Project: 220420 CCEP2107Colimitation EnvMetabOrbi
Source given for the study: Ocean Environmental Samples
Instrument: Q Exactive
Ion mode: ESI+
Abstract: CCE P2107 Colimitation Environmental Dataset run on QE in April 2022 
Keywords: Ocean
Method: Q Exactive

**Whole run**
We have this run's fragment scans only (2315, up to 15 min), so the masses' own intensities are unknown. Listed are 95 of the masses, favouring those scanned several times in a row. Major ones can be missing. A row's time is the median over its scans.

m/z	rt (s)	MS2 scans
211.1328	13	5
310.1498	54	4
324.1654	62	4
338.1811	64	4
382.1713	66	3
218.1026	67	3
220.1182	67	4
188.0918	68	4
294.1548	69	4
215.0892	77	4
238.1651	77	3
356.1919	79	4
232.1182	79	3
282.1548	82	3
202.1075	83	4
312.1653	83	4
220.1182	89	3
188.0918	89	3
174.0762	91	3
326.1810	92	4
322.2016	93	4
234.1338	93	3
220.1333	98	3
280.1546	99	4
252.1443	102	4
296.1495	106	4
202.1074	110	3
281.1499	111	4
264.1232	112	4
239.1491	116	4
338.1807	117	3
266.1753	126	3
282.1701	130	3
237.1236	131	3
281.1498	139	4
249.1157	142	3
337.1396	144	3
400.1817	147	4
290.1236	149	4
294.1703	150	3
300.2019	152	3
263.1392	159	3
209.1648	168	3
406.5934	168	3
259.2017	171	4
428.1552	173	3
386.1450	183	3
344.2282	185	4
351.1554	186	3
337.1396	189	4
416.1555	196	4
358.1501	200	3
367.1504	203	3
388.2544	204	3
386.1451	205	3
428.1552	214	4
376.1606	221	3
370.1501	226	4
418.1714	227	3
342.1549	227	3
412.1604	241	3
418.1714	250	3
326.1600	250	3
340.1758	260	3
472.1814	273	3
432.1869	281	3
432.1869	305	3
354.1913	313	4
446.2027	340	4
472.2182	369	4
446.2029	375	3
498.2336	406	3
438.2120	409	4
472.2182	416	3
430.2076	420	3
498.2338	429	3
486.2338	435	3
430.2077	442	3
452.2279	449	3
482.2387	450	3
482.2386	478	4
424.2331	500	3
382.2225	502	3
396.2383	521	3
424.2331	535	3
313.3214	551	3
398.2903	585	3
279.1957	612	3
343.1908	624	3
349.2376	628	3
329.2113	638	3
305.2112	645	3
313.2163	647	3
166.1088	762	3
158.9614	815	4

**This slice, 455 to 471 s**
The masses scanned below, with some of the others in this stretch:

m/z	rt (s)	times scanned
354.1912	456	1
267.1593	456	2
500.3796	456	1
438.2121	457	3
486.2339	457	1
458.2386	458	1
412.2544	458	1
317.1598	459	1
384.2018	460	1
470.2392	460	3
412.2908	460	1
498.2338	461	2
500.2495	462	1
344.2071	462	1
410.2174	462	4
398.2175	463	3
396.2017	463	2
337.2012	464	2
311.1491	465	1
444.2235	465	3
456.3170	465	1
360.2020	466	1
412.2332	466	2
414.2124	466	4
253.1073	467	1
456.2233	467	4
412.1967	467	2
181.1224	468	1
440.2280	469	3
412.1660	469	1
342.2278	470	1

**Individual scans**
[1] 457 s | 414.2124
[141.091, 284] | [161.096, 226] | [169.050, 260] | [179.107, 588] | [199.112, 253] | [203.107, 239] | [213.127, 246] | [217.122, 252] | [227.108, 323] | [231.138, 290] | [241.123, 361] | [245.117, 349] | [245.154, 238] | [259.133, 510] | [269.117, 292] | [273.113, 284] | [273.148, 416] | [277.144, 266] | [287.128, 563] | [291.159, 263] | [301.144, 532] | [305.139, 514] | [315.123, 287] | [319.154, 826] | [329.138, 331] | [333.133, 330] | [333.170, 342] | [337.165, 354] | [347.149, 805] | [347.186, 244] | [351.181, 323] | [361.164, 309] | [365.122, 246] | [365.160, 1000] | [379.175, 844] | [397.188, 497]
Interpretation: C20H32NO8+; most likely C20H28O8 as [M+NH4]+. No structure assigned. Confidence 0.96.
Peaks:
- 379.175 = C20H27O7+ (loss of H2O + NH3)
- 365.160 = C19H25O7+
- 361.164 = C20H25O6+ (loss of 2 H2O + NH3)
- 351.181 = C19H27O6+ (loss of CH5NO2)
- 347.149 = C19H23O6+
- 337.165 = C18H25O6+ (loss of C2H7NO2)
- 333.170 = C19H25O5+
- 333.133 = C18H21O6+
- 329.138 = C19H21O5+
- 319.154 = C18H23O5+
- 315.123 = C18H19O5+
- 305.139 = C17H21O5+
- 301.144 = C18H21O4+
- 291.159 = C17H23O4+
- 287.128 = C17H19O4+
- 277.144 = C16H21O4+
- 273.148 = C17H21O3+
- 269.117 = C17H17O3+
- 245.154 = C16H21O2+
- 231.138 = C15H19O2+
- 227.108 = C15H15O2+
- 217.122 = C14H17O2+
- 213.127 = C15H17O+
- 203.107 = C13H15O2+
- 199.112 = C14H15O+
- 179.107 = C11H15O2+
- 169.050 = C8H9O4+
- 161.096 = C11H13O+
- 141.091 = C8H13O2+

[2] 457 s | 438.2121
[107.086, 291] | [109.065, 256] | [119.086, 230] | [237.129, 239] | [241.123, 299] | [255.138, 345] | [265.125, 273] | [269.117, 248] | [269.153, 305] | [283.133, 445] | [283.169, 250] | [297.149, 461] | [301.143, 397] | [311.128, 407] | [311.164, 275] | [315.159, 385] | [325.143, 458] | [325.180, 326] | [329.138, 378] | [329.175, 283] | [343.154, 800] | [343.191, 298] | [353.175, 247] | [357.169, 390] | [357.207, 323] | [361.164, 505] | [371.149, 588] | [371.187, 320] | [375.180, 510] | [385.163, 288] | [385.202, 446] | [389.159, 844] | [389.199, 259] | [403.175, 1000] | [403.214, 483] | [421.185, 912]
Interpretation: C22H32NO8+; most likely C22H28O8 as [M+NH4]+. No structure assigned. Confidence 0.97. Likely class: Prenol lipids.
Peaks:
- 421.185 = C22H29O8+ (loss of NH3)
- 403.175 = C22H27O7+ (loss of H2O + NH3)
- 389.159 = C21H25O7+
- 375.180 = C21H27O6+ (loss of CH5NO2)
- 371.149 = C21H23O6+
- 361.164 = C20H25O6+ (loss of C2H7NO2)
- 357.169 = C21H25O5+
- 343.191 = C21H27O4+ (loss of CH5NO4)
- 343.154 = C20H23O5+
- 329.175 = C20H25O4+
- 329.138 = C19H21O5+
- 325.180 = C21H25O3+
- 325.143 = C20H21O4+
- 315.159 = C19H23O4+
- 311.164 = C20H23O3+
- 311.128 = C19H19O4+
- 301.143 = C18H21O4+
- 297.149 = C19H21O3+
- 283.169 = C19H23O2+
- 255.138 = C17H19O2+
- 241.123 = C16H17O2+
- 119.086 = C9H11+
- 109.065 = C7H9O+
- 107.086 = C8H11+

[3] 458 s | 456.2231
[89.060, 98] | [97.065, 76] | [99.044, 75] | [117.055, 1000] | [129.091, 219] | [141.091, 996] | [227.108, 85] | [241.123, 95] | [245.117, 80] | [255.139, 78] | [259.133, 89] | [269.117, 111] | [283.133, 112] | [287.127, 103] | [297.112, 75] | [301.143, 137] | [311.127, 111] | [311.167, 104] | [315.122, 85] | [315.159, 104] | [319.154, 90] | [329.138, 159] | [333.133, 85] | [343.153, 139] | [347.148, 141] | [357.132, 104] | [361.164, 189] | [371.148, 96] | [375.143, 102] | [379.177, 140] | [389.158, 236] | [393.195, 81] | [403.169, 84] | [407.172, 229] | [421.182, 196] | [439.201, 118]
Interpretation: C22H34NO9+; most likely C22H30O9 as [M+NH4]+. No structure assigned. Confidence 0.97.
Peaks:
- 379.177 = C20H27O7+ (loss of C2H7NO2)
- 375.143 = C20H23O7+
- 361.164 = C20H25O6+
- 347.148 = C19H23O6+
- 329.138 = C19H21O5+
- 319.154 = C18H23O5+
- 315.159 = C19H23O4+
- 259.133 = C16H19O3+
- 245.117 = C15H17O3+
- 241.123 = C16H17O2+
- 141.091 = C8H13O2+
- 129.091 = C7H13O2+
- 117.055 = C5H9O3+
- 99.044 = C5H7O2+
- 97.065 = C6H9O+
- 89.060 = C4H9O2+

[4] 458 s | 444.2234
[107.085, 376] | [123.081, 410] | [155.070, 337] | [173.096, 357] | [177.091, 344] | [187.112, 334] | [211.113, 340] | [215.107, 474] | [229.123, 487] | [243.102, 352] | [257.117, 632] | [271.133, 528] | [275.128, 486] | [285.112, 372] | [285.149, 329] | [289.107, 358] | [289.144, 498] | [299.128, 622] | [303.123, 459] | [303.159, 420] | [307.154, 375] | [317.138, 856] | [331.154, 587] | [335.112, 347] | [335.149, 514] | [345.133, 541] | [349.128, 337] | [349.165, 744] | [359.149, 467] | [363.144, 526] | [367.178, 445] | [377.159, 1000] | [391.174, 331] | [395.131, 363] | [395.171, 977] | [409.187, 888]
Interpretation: C21H34NO9+; most likely C21H30O9 as [M+NH4]+. No structure assigned. Confidence 0.96.
Peaks:
- 409.187 = C21H29O8+ (loss of H2O + NH3)
- 395.171 = C20H27O8+
- 377.159 = C20H25O7+
- 363.144 = C19H23O7+
- 359.149 = C20H23O6+
- 349.165 = C19H25O6+
- 349.128 = C18H21O7+
- 345.133 = C19H21O6+
- 335.149 = C18H23O6+
- 331.154 = C19H23O5+
- 317.138 = C18H21O5+
- 307.154 = C17H23O5+
- 303.159 = C18H23O4+
- 299.128 = C18H19O4+
- 285.149 = C18H21O3+
- 243.102 = C15H15O3+
- 229.123 = C15H17O2+
- 215.107 = C14H15O2+
- 187.112 = C13H15O+
- 177.091 = C11H13O2+
- 173.096 = C12H13O+
- 155.070 = C8H11O3+
- 123.081 = C8H11O+
- 107.085 = C8H11+

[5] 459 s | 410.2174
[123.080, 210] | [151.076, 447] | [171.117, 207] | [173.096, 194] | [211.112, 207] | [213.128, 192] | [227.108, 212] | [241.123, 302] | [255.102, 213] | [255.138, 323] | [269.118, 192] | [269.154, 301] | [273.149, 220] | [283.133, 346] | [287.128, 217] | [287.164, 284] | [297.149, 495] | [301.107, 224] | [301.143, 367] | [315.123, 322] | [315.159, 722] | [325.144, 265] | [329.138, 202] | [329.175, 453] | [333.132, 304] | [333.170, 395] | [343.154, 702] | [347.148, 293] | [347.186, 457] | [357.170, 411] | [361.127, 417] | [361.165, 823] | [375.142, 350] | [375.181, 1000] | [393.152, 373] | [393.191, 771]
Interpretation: C21H32NO7+; most likely C21H28O7 as [M+NH4]+. No structure assigned. Confidence 0.98.
Peaks:
- 393.191 = C21H29O7+ (loss of NH3)
- 375.181 = C21H27O6+ (loss of H2O + NH3)
- 361.165 = C20H25O6+
- 357.170 = C21H25O5+ (loss of 2 H2O + NH3)
- 347.186 = C20H27O5+ (loss of CH5NO2)
- 347.148 = C19H23O6+
- 343.154 = C20H23O5+
- 333.170 = C19H25O5+ (loss of C2H7NO2)
- 329.175 = C20H25O4+
- 329.138 = C19H21O5+
- 325.144 = C20H21O4+
- 315.159 = C19H23O4+
- 315.123 = C18H19O5+
- 301.143 = C18H21O4+
- 297.149 = C19H21O3+
- 287.164 = C18H23O3+
- 283.133 = C18H19O3+
- 273.149 = C17H21O3+
- 269.154 = C18H21O2+
- 213.128 = C15H17O+
- 211.112 = C15H15O+
- 173.096 = C12H13O+
- 171.117 = C13H15+
- 151.076 = C9H11O2+
- 123.080 = C8H11O+

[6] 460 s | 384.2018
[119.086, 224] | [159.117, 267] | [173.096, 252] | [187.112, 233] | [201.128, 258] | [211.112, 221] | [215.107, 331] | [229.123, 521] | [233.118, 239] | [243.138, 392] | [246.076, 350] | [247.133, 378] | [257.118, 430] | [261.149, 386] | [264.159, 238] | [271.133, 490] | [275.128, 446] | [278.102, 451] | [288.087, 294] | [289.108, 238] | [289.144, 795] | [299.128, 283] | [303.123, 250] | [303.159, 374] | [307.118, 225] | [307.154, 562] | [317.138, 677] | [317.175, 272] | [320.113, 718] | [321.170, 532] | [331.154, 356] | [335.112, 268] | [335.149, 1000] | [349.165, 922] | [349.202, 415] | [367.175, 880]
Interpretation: Ion formula C19H30NO7+; adduct and structure open. Confidence 1.00.
Peaks:
- 367.175 = C19H27O7+ (loss of NH3)
- 349.165 = C19H25O6+ (loss of H2O + NH3)
- 335.149 = C18H23O6+
- 331.154 = C19H23O5+ (loss of 2 H2O + NH3)
- 321.170 = C18H25O5+ (loss of CH5NO2)
- 317.138 = C18H21O5+
- 307.154 = C17H23O5+ (loss of C2H7NO2)
- 307.118 = C16H19O6+
- 303.159 = C18H23O4+
- 303.123 = C17H19O5+
- 299.128 = C18H19O4+
- 289.144 = C17H21O4+
- 289.108 = C16H17O5+
- 275.128 = C16H19O4+
- 271.133 = C17H19O3+
- 264.159 = C15H22NO3+
- 261.149 = C16H21O3+
- 257.118 = C16H17O3+
- 247.133 = C15H19O3+
- 243.138 = C16H19O2+
- 233.118 = C14H17O3+
- 211.112 = C15H15O+
- 201.128 = C14H17O+
- 187.112 = C13H15O+
- 173.096 = C12H13O+
- 159.117 = C12H15+
- 119.086 = C9H11+

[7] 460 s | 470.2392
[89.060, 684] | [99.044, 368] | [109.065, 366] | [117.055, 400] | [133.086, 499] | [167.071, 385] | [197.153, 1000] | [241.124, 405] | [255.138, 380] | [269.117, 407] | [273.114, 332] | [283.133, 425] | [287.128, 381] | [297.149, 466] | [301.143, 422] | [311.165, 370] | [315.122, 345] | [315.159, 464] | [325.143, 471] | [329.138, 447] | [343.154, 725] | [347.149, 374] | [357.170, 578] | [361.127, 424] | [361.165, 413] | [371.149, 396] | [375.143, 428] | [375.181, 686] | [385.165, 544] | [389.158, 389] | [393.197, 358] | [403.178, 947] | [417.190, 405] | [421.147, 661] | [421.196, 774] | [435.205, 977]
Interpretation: C23H36NO9+; most likely C23H32O9 as [M+NH4]+. No structure assigned. Confidence 0.96.
Peaks:
- 385.165 = C22H25O6+
- 375.181 = C21H27O6+
- 375.143 = C20H23O7+
- 371.149 = C21H23O6+
- 361.165 = C20H25O6+
- 357.170 = C21H25O5+
- 343.154 = C20H23O5+
- 325.143 = C20H21O4+
- 311.165 = C20H23O3+
- 255.138 = C17H19O2+
- 197.153 = C12H21O2+
- 167.071 = C9H11O3+
- 133.086 = C6H13O3+
- 117.055 = C5H9O3+
- 109.065 = C7H9O+
- 99.044 = C5H7O2+
- 89.060 = C4H9O2+

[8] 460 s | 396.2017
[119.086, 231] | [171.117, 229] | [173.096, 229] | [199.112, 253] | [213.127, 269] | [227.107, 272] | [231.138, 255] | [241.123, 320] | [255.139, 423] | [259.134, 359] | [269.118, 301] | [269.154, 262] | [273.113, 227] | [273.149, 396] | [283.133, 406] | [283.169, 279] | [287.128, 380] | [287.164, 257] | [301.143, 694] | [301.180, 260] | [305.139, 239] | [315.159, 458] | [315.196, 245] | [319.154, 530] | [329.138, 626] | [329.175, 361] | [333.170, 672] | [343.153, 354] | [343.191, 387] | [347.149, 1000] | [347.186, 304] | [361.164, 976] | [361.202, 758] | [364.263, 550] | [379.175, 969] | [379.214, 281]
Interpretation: C20H30NO7+; most likely C20H26O7 as [M+NH4]+. No structure assigned. Confidence 0.96.
Peaks:
- 379.175 = C20H27O7+ (loss of NH3)
- 361.164 = C20H25O6+ (loss of H2O + NH3)
- 347.149 = C19H23O6+
- 343.153 = C20H23O5+ (loss of 2 H2O + NH3)
- 333.170 = C19H25O5+ (loss of CH5NO2)
- 329.138 = C19H21O5+
- 319.154 = C18H23O5+ (loss of C2H7NO2)
- 315.159 = C19H23O4+
- 305.139 = C17H21O5+ (loss of C3H9NO2)
- 301.180 = C19H25O3+ (loss of CH5NO4)
- 301.143 = C18H21O4+
- 287.164 = C18H23O3+
- 287.128 = C17H19O4+
- 283.169 = C19H23O2+
- 283.133 = C18H19O3+
- 273.149 = C17H21O3+
- 269.154 = C18H21O2+
- 269.118 = C17H17O3+
- 259.134 = C16H19O3+
- 255.139 = C17H19O2+
- 231.138 = C15H19O2+
- 213.127 = C15H17O+
- 199.112 = C14H15O+
- 173.096 = C12H13O+
- 171.117 = C13H15+
- 119.086 = C9H11+

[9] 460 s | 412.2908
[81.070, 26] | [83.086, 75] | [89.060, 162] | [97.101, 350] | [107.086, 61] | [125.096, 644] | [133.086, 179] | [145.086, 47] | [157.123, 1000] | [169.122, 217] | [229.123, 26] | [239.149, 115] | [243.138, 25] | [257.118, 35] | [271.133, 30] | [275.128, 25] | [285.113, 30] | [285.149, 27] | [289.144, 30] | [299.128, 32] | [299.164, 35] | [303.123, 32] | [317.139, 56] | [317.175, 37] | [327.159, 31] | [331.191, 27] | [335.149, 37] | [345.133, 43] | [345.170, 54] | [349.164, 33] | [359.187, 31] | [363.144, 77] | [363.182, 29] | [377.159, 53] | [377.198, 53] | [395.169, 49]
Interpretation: C19H42NO8+; most likely C19H38O8 as [M+NH4]+. No structure assigned. Confidence 0.99. Likely class: Fatty Acyls.
Peaks:
- 239.149 = C10H23O6+
- 169.122 = C10H17O2+
- 157.123 = C9H17O2+
- 145.086 = C7H13O3+
- 133.086 = C6H13O3+
- 125.096 = C8H13O+
- 107.086 = C8H11+
- 97.101 = C7H13+
- 89.060 = C4H9O2+
- 83.086 = C6H11+

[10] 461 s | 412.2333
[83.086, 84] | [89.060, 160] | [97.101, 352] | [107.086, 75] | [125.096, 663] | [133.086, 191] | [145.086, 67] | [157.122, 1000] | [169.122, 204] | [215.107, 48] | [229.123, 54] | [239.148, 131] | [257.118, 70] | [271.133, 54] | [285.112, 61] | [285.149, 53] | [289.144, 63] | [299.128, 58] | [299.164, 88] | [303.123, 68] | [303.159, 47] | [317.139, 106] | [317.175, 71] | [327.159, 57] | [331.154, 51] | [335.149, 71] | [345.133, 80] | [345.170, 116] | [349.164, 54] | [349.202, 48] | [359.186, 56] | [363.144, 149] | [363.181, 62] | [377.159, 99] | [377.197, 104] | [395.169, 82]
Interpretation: C21H34NO7+; most likely C21H30O7 as [M+NH4]+. No structure assigned. Confidence 0.99.
Peaks:
- 377.197 = C21H29O6+ (loss of H2O + NH3)
- 363.181 = C20H27O6+
- 359.186 = C21H27O5+ (loss of 2 H2O + NH3)
- 349.202 = C20H29O5+ (loss of CH5NO2)
- 349.164 = C19H25O6+
- 345.170 = C20H25O5+
- 335.149 = C18H23O6+
- 331.154 = C19H23O5+
- 327.159 = C20H23O4+
- 317.175 = C19H25O4+
- 317.139 = C18H21O5+
- 303.159 = C18H23O4+
- 299.164 = C19H23O3+
- 299.128 = C18H19O4+
- 285.149 = C18H21O3+
- 239.148 = C10H23O6+
- 215.107 = C14H15O2+
- 169.122 = C10H17O2+
- 157.122 = C9H17O2+
- 145.086 = C7H13O3+
- 133.086 = C6H13O3+
- 125.096 = C8H13O+
- 107.086 = C8H11+
- 97.101 = C7H13+
- 89.060 = C4H9O2+
- 83.086 = C6H11+

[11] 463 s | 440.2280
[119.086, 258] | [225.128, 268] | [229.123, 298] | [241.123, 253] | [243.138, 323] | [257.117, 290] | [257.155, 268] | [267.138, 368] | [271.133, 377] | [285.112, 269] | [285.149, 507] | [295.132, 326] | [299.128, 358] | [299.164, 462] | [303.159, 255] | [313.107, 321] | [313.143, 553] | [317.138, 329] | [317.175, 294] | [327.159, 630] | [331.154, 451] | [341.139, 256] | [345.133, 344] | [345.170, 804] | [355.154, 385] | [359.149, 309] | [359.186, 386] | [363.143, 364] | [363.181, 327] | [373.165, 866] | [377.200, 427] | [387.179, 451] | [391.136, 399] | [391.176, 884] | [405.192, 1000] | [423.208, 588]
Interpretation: C22H34NO8+; most likely C22H30O8 as [M+NH4]+. No structure assigned. Confidence 0.98.
Peaks:
- 405.192 = C22H29O7+ (loss of H2O + NH3)
- 391.176 = C21H27O7+
- 373.165 = C21H25O6+
- 363.181 = C20H27O6+ (loss of C2H7NO2)
- 363.143 = C19H23O7+
- 359.186 = C21H27O5+
- 359.149 = C20H23O6+
- 355.154 = C21H23O5+
- 345.170 = C20H25O5+
- 345.133 = C19H21O6+
- 341.139 = C20H21O5+
- 331.154 = C19H23O5+
- 327.159 = C20H23O4+
- 317.175 = C19H25O4+
- 313.143 = C19H21O4+
- 303.159 = C18H23O4+
- 299.164 = C19H23O3+
- 295.132 = C19H19O3+
- 257.155 = C17H21O2+
- 243.138 = C16H19O2+
- 241.123 = C16H17O2+
- 229.123 = C15H17O2+
- 225.128 = C16H17O+
- 119.086 = C9H11+

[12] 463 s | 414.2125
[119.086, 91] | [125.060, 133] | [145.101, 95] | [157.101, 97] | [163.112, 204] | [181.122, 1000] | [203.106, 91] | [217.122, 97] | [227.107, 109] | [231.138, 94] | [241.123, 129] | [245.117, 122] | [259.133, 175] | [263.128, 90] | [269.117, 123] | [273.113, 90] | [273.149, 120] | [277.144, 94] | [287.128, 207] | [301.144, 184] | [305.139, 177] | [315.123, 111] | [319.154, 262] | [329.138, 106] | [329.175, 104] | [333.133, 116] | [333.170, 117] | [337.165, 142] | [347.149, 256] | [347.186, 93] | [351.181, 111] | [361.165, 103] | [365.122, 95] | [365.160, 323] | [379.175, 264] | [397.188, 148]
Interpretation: C20H32NO8+; most likely C20H28O8 as [M+NH4]+. No structure assigned. Confidence 0.96.
Peaks:
- 379.175 = C20H27O7+ (loss of H2O + NH3)
- 365.160 = C19H25O7+
- 361.165 = C20H25O6+ (loss of 2 H2O + NH3)
- 351.181 = C19H27O6+ (loss of CH5NO2)
- 347.149 = C19H23O6+
- 337.165 = C18H25O6+ (loss of C2H7NO2)
- 333.170 = C19H25O5+
- 333.133 = C18H21O6+
- 329.138 = C19H21O5+
- 319.154 = C18H23O5+
- 315.123 = C18H19O5+
- 305.139 = C17H21O5+
- 301.144 = C18H21O4+
- 287.128 = C17H19O4+
- 277.144 = C16H21O4+
- 273.149 = C17H21O3+
- 269.117 = C17H17O3+
- 263.128 = C15H19O4+
- 231.138 = C15H19O2+
- 227.107 = C15H15O2+
- 217.122 = C14H17O2+
- 203.106 = C13H15O2+
- 181.122 = C11H17O2+
- 163.112 = C11H15O+
- 157.101 = C12H13+
- 145.101 = C11H13+
- 125.060 = C7H9O2+
- 119.086 = C9H11+

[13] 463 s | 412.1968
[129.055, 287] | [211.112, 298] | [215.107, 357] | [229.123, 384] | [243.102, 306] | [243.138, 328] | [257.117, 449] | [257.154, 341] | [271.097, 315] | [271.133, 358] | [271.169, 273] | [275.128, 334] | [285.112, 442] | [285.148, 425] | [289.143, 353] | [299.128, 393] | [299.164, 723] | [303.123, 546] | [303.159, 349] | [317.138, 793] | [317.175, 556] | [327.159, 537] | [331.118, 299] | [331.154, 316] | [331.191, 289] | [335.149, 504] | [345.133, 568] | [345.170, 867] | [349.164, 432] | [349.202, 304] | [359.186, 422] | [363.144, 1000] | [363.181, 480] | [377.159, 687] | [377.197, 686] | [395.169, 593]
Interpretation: C20H30NO8+; most likely C20H26O8 as [M+NH4]+. No structure assigned. Confidence 0.96.
Peaks:
- 363.144 = C19H23O7+
- 349.164 = C19H25O6+ (loss of CH5NO2)
- 345.133 = C19H21O6+
- 335.149 = C18H23O6+ (loss of C2H7NO2)
- 331.154 = C19H23O5+
- 331.118 = C18H19O6+
- 317.175 = C19H25O4+ (loss of CH5NO4)
- 317.138 = C18H21O5+
- 303.159 = C18H23O4+
- 303.123 = C17H19O5+
- 299.164 = C19H23O3+
- 299.128 = C18H19O4+
- 289.143 = C17H21O4+
- 285.148 = C18H21O3+
- 285.112 = C17H17O4+
- 275.128 = C16H19O4+
- 271.169 = C18H23O2+
- 271.133 = C17H19O3+
- 257.154 = C17H21O2+
- 243.138 = C16H19O2+
- 229.123 = C15H17O2+
- 215.107 = C14H15O2+
- 211.112 = C15H15O+
- 129.055 = C6H9O3+

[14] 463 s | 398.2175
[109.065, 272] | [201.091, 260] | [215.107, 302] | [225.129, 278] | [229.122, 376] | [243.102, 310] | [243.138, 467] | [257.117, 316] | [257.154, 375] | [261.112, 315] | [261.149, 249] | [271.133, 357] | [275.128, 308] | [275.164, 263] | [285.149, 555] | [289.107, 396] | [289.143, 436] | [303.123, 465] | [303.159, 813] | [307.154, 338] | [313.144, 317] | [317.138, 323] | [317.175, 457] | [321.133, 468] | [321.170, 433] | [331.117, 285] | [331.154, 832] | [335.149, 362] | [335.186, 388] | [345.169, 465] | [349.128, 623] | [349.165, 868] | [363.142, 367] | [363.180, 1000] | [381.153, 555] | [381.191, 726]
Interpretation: C20H32NO7+; most likely C20H28O7 as [M+NH4]+. No structure assigned. Confidence 1.00.
Peaks:
- 381.191 = C20H29O7+ (loss of NH3)
- 363.180 = C20H27O6+ (loss of H2O + NH3)
- 349.165 = C19H25O6+
- 345.169 = C20H25O5+ (loss of 2 H2O + NH3)
- 335.186 = C19H27O5+ (loss of CH5NO2)
- 335.149 = C18H23O6+
- 331.154 = C19H23O5+
- 321.170 = C18H25O5+ (loss of C2H7NO2)
- 321.133 = C17H21O6+
- 317.175 = C19H25O4+
- 317.138 = C18H21O5+
- 313.144 = C19H21O4+
- 307.154 = C17H23O5+ (loss of C3H9NO2)
- 303.159 = C18H23O4+
- 303.123 = C17H19O5+
- 289.143 = C17H21O4+
- 285.149 = C18H21O3+
- 275.164 = C17H23O3+
- 271.133 = C17H19O3+
- 261.149 = C16H21O3+
- 257.154 = C17H21O2+
- 215.107 = C14H15O2+
- 201.091 = C13H13O2+
- 109.065 = C7H9O+

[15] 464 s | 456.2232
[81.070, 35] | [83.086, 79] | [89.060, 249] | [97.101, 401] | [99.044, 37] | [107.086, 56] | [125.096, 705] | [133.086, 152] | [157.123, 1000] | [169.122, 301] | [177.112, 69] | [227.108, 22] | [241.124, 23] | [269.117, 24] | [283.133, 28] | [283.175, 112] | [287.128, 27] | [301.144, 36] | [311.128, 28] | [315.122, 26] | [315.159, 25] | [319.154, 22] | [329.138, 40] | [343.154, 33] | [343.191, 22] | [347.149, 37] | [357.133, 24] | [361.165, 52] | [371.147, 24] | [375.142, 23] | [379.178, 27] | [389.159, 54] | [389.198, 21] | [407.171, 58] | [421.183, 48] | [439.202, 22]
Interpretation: C22H34NO9+; most likely C22H30O9 as [M+NH4]+. No structure assigned. Confidence 0.91.
Peaks:
- 407.171 = C21H27O8+
- 389.159 = C21H25O7+
- 361.165 = C20H25O6+
- 329.138 = C19H21O5+
- 283.175 = C12H27O7+
- 177.112 = C8H17O4+
- 169.122 = C10H17O2+
- 157.123 = C9H17O2+
- 133.086 = C6H13O3+
- 125.096 = C8H13O+
- 107.086 = C8H11+
- 97.101 = C7H13+
- 89.060 = C4H9O2+
- 83.086 = C6H11+

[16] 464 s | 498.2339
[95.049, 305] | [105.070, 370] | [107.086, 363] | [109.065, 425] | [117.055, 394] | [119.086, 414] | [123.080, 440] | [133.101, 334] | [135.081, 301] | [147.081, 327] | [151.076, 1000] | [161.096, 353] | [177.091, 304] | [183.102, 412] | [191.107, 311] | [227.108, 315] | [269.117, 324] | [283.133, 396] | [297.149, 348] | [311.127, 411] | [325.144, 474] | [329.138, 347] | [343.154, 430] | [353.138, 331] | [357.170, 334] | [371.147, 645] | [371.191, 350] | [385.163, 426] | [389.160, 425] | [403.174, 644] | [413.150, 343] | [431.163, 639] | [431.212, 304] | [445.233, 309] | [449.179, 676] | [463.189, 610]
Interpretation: C24H36NO10+; most likely C24H32O10 as [M+NH4]+. No structure assigned. Confidence 0.98.
Peaks:
- 403.174 = C22H27O7+
- 389.160 = C21H25O7+
- 371.191 = C15H31O10+
- 357.170 = C21H25O5+
- 353.138 = C21H21O5+
- 269.117 = C17H17O3+
- 227.108 = C15H15O2+
- 191.107 = C12H15O2+
- 183.102 = C10H15O3+
- 177.091 = C11H13O2+
- 161.096 = C11H13O+
- 151.076 = C9H11O2+
- 147.081 = C10H11O+
- 135.081 = C9H11O+
- 133.101 = C10H13+
- 123.080 = C8H11O+
- 119.086 = C9H11+
- 117.055 = C5H9O3+
- 109.065 = C7H9O+
- 107.086 = C8H11+
- 105.070 = C8H9+
- 95.049 = C6H7O+

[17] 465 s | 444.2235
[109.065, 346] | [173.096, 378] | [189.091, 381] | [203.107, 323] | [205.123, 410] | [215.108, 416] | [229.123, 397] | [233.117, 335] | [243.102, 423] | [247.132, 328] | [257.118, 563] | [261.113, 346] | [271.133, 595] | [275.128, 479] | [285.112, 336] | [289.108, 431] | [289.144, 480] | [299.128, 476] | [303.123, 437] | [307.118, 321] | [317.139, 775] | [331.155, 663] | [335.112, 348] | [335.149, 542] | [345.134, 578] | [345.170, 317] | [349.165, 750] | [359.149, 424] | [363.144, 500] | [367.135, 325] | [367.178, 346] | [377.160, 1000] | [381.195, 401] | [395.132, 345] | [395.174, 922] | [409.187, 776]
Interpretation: C21H34NO9+; most likely C21H30O9 as [M+NH4]+. No structure assigned. Confidence 0.95.
Peaks:
- 409.187 = C21H29O8+ (loss of H2O + NH3)
- 377.160 = C20H25O7+
- 363.144 = C19H23O7+
- 359.149 = C20H23O6+
- 349.165 = C19H25O6+
- 345.170 = C20H25O5+
- 345.134 = C19H21O6+
- 335.149 = C18H23O6+
- 331.155 = C19H23O5+
- 317.139 = C18H21O5+
- 299.128 = C18H19O4+
- 247.132 = C15H19O3+
- 243.102 = C15H15O3+
- 233.117 = C14H17O3+
- 229.123 = C15H17O2+
- 215.108 = C14H15O2+
- 205.123 = C13H17O2+
- 203.107 = C13H15O2+
- 189.091 = C12H13O2+
- 173.096 = C12H13O+
- 109.065 = C7H9O+

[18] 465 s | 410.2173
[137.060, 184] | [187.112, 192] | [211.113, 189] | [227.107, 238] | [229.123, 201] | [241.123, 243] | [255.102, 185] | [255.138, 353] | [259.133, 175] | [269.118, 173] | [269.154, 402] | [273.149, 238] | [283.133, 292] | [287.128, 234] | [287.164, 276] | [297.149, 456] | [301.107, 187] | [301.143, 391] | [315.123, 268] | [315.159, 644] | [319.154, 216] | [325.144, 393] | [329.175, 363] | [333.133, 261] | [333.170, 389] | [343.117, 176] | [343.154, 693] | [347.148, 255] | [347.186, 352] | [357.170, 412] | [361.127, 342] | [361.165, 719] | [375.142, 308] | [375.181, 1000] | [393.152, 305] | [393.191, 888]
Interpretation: C21H32NO7+; most likely C21H28O7 as [M+NH4]+. No structure assigned. Confidence 0.95.
Peaks:
- 393.191 = C21H29O7+ (loss of NH3)
- 375.181 = C21H27O6+ (loss of H2O + NH3)
- 361.165 = C20H25O6+
- 357.170 = C21H25O5+ (loss of 2 H2O + NH3)
- 347.186 = C20H27O5+ (loss of CH5NO2)
- 347.148 = C19H23O6+
- 343.154 = C20H23O5+
- 333.170 = C19H25O5+ (loss of C2H7NO2)
- 333.133 = C18H21O6+
- 329.175 = C20H25O4+
- 325.144 = C20H21O4+
- 319.154 = C18H23O5+ (loss of C3H9NO2)
- 315.159 = C19H23O4+
- 315.123 = C18H19O5+
- 301.143 = C18H21O4+
- 297.149 = C19H21O3+
- 287.164 = C18H23O3+
- 283.133 = C18H19O3+
- 273.149 = C17H21O3+
- 269.154 = C18H21O2+
- 259.133 = C16H19O3+
- 229.123 = C15H17O2+
- 211.113 = C15H15O+
- 187.112 = C13H15O+
- 137.060 = C8H9O2+

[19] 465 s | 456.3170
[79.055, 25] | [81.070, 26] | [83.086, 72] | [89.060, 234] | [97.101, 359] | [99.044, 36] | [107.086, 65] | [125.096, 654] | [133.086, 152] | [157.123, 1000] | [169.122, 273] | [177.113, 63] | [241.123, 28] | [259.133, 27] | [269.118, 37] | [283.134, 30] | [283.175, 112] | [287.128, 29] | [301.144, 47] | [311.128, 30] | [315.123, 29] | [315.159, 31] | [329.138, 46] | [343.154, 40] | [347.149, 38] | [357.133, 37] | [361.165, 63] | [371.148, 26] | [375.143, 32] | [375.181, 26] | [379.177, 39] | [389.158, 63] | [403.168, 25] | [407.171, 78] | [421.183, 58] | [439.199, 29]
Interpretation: C21H46NO9+; most likely C21H42O9 as [M+NH4]+. No structure assigned. Confidence 0.97. Likely class: Fatty Acyls.
Peaks:
- 283.175 = C12H27O7+
- 177.113 = C8H17O4+
- 169.122 = C10H17O2+
- 157.123 = C9H17O2+
- 133.086 = C6H13O3+
- 125.096 = C8H13O+
- 107.086 = C8H11+
- 97.101 = C7H13+
- 89.060 = C4H9O2+
- 83.086 = C6H11+

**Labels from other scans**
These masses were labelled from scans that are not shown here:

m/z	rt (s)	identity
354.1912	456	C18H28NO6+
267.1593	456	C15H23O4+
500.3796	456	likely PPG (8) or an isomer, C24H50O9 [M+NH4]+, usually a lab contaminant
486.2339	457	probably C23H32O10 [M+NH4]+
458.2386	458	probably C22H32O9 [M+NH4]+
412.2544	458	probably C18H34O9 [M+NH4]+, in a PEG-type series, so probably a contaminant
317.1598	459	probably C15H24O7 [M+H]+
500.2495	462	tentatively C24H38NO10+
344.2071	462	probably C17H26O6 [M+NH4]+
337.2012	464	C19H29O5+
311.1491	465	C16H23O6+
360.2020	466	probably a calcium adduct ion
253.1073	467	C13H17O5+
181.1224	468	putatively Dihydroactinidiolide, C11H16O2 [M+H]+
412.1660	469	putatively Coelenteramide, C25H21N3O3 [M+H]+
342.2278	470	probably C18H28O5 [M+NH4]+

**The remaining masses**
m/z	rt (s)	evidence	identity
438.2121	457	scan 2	probably C22H28O8 [M+NH4]+
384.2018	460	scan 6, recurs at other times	C19H30NO7+ (perhaps background, or a peak's tail)
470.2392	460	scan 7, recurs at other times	probably C23H32O9 [M+NH4]+ (perhaps background, or a peak's tail)
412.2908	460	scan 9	probably C19H38O8 [M+NH4]+
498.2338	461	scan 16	probably C24H32O10 [M+NH4]+
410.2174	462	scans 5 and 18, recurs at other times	probably C21H28O7 [M+NH4]+ (perhaps background, or a peak's tail)
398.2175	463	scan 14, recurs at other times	probably C20H28O7 [M+NH4]+ (perhaps background, or a peak's tail)
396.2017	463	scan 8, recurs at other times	probably C20H26O7 [M+NH4]+ (perhaps background, or a peak's tail)
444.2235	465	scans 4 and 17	probably C21H30O9 [M+NH4]+
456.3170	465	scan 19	probably C21H42O9 [M+NH4]+
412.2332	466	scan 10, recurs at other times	probably C21H30O7 [M+NH4]+ (perhaps background, or a peak's tail)
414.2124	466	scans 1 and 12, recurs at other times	probably C20H28O8 [M+NH4]+ (perhaps background, or a peak's tail)
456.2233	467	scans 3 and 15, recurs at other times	probably C22H30O9 [M+NH4]+ (perhaps background, or a peak's tail)
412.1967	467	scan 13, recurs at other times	probably C20H26O8 [M+NH4]+ (perhaps background, or a peak's tail)
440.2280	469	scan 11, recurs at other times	probably C22H30O8 [M+NH4]+ (perhaps background, or a peak's tail)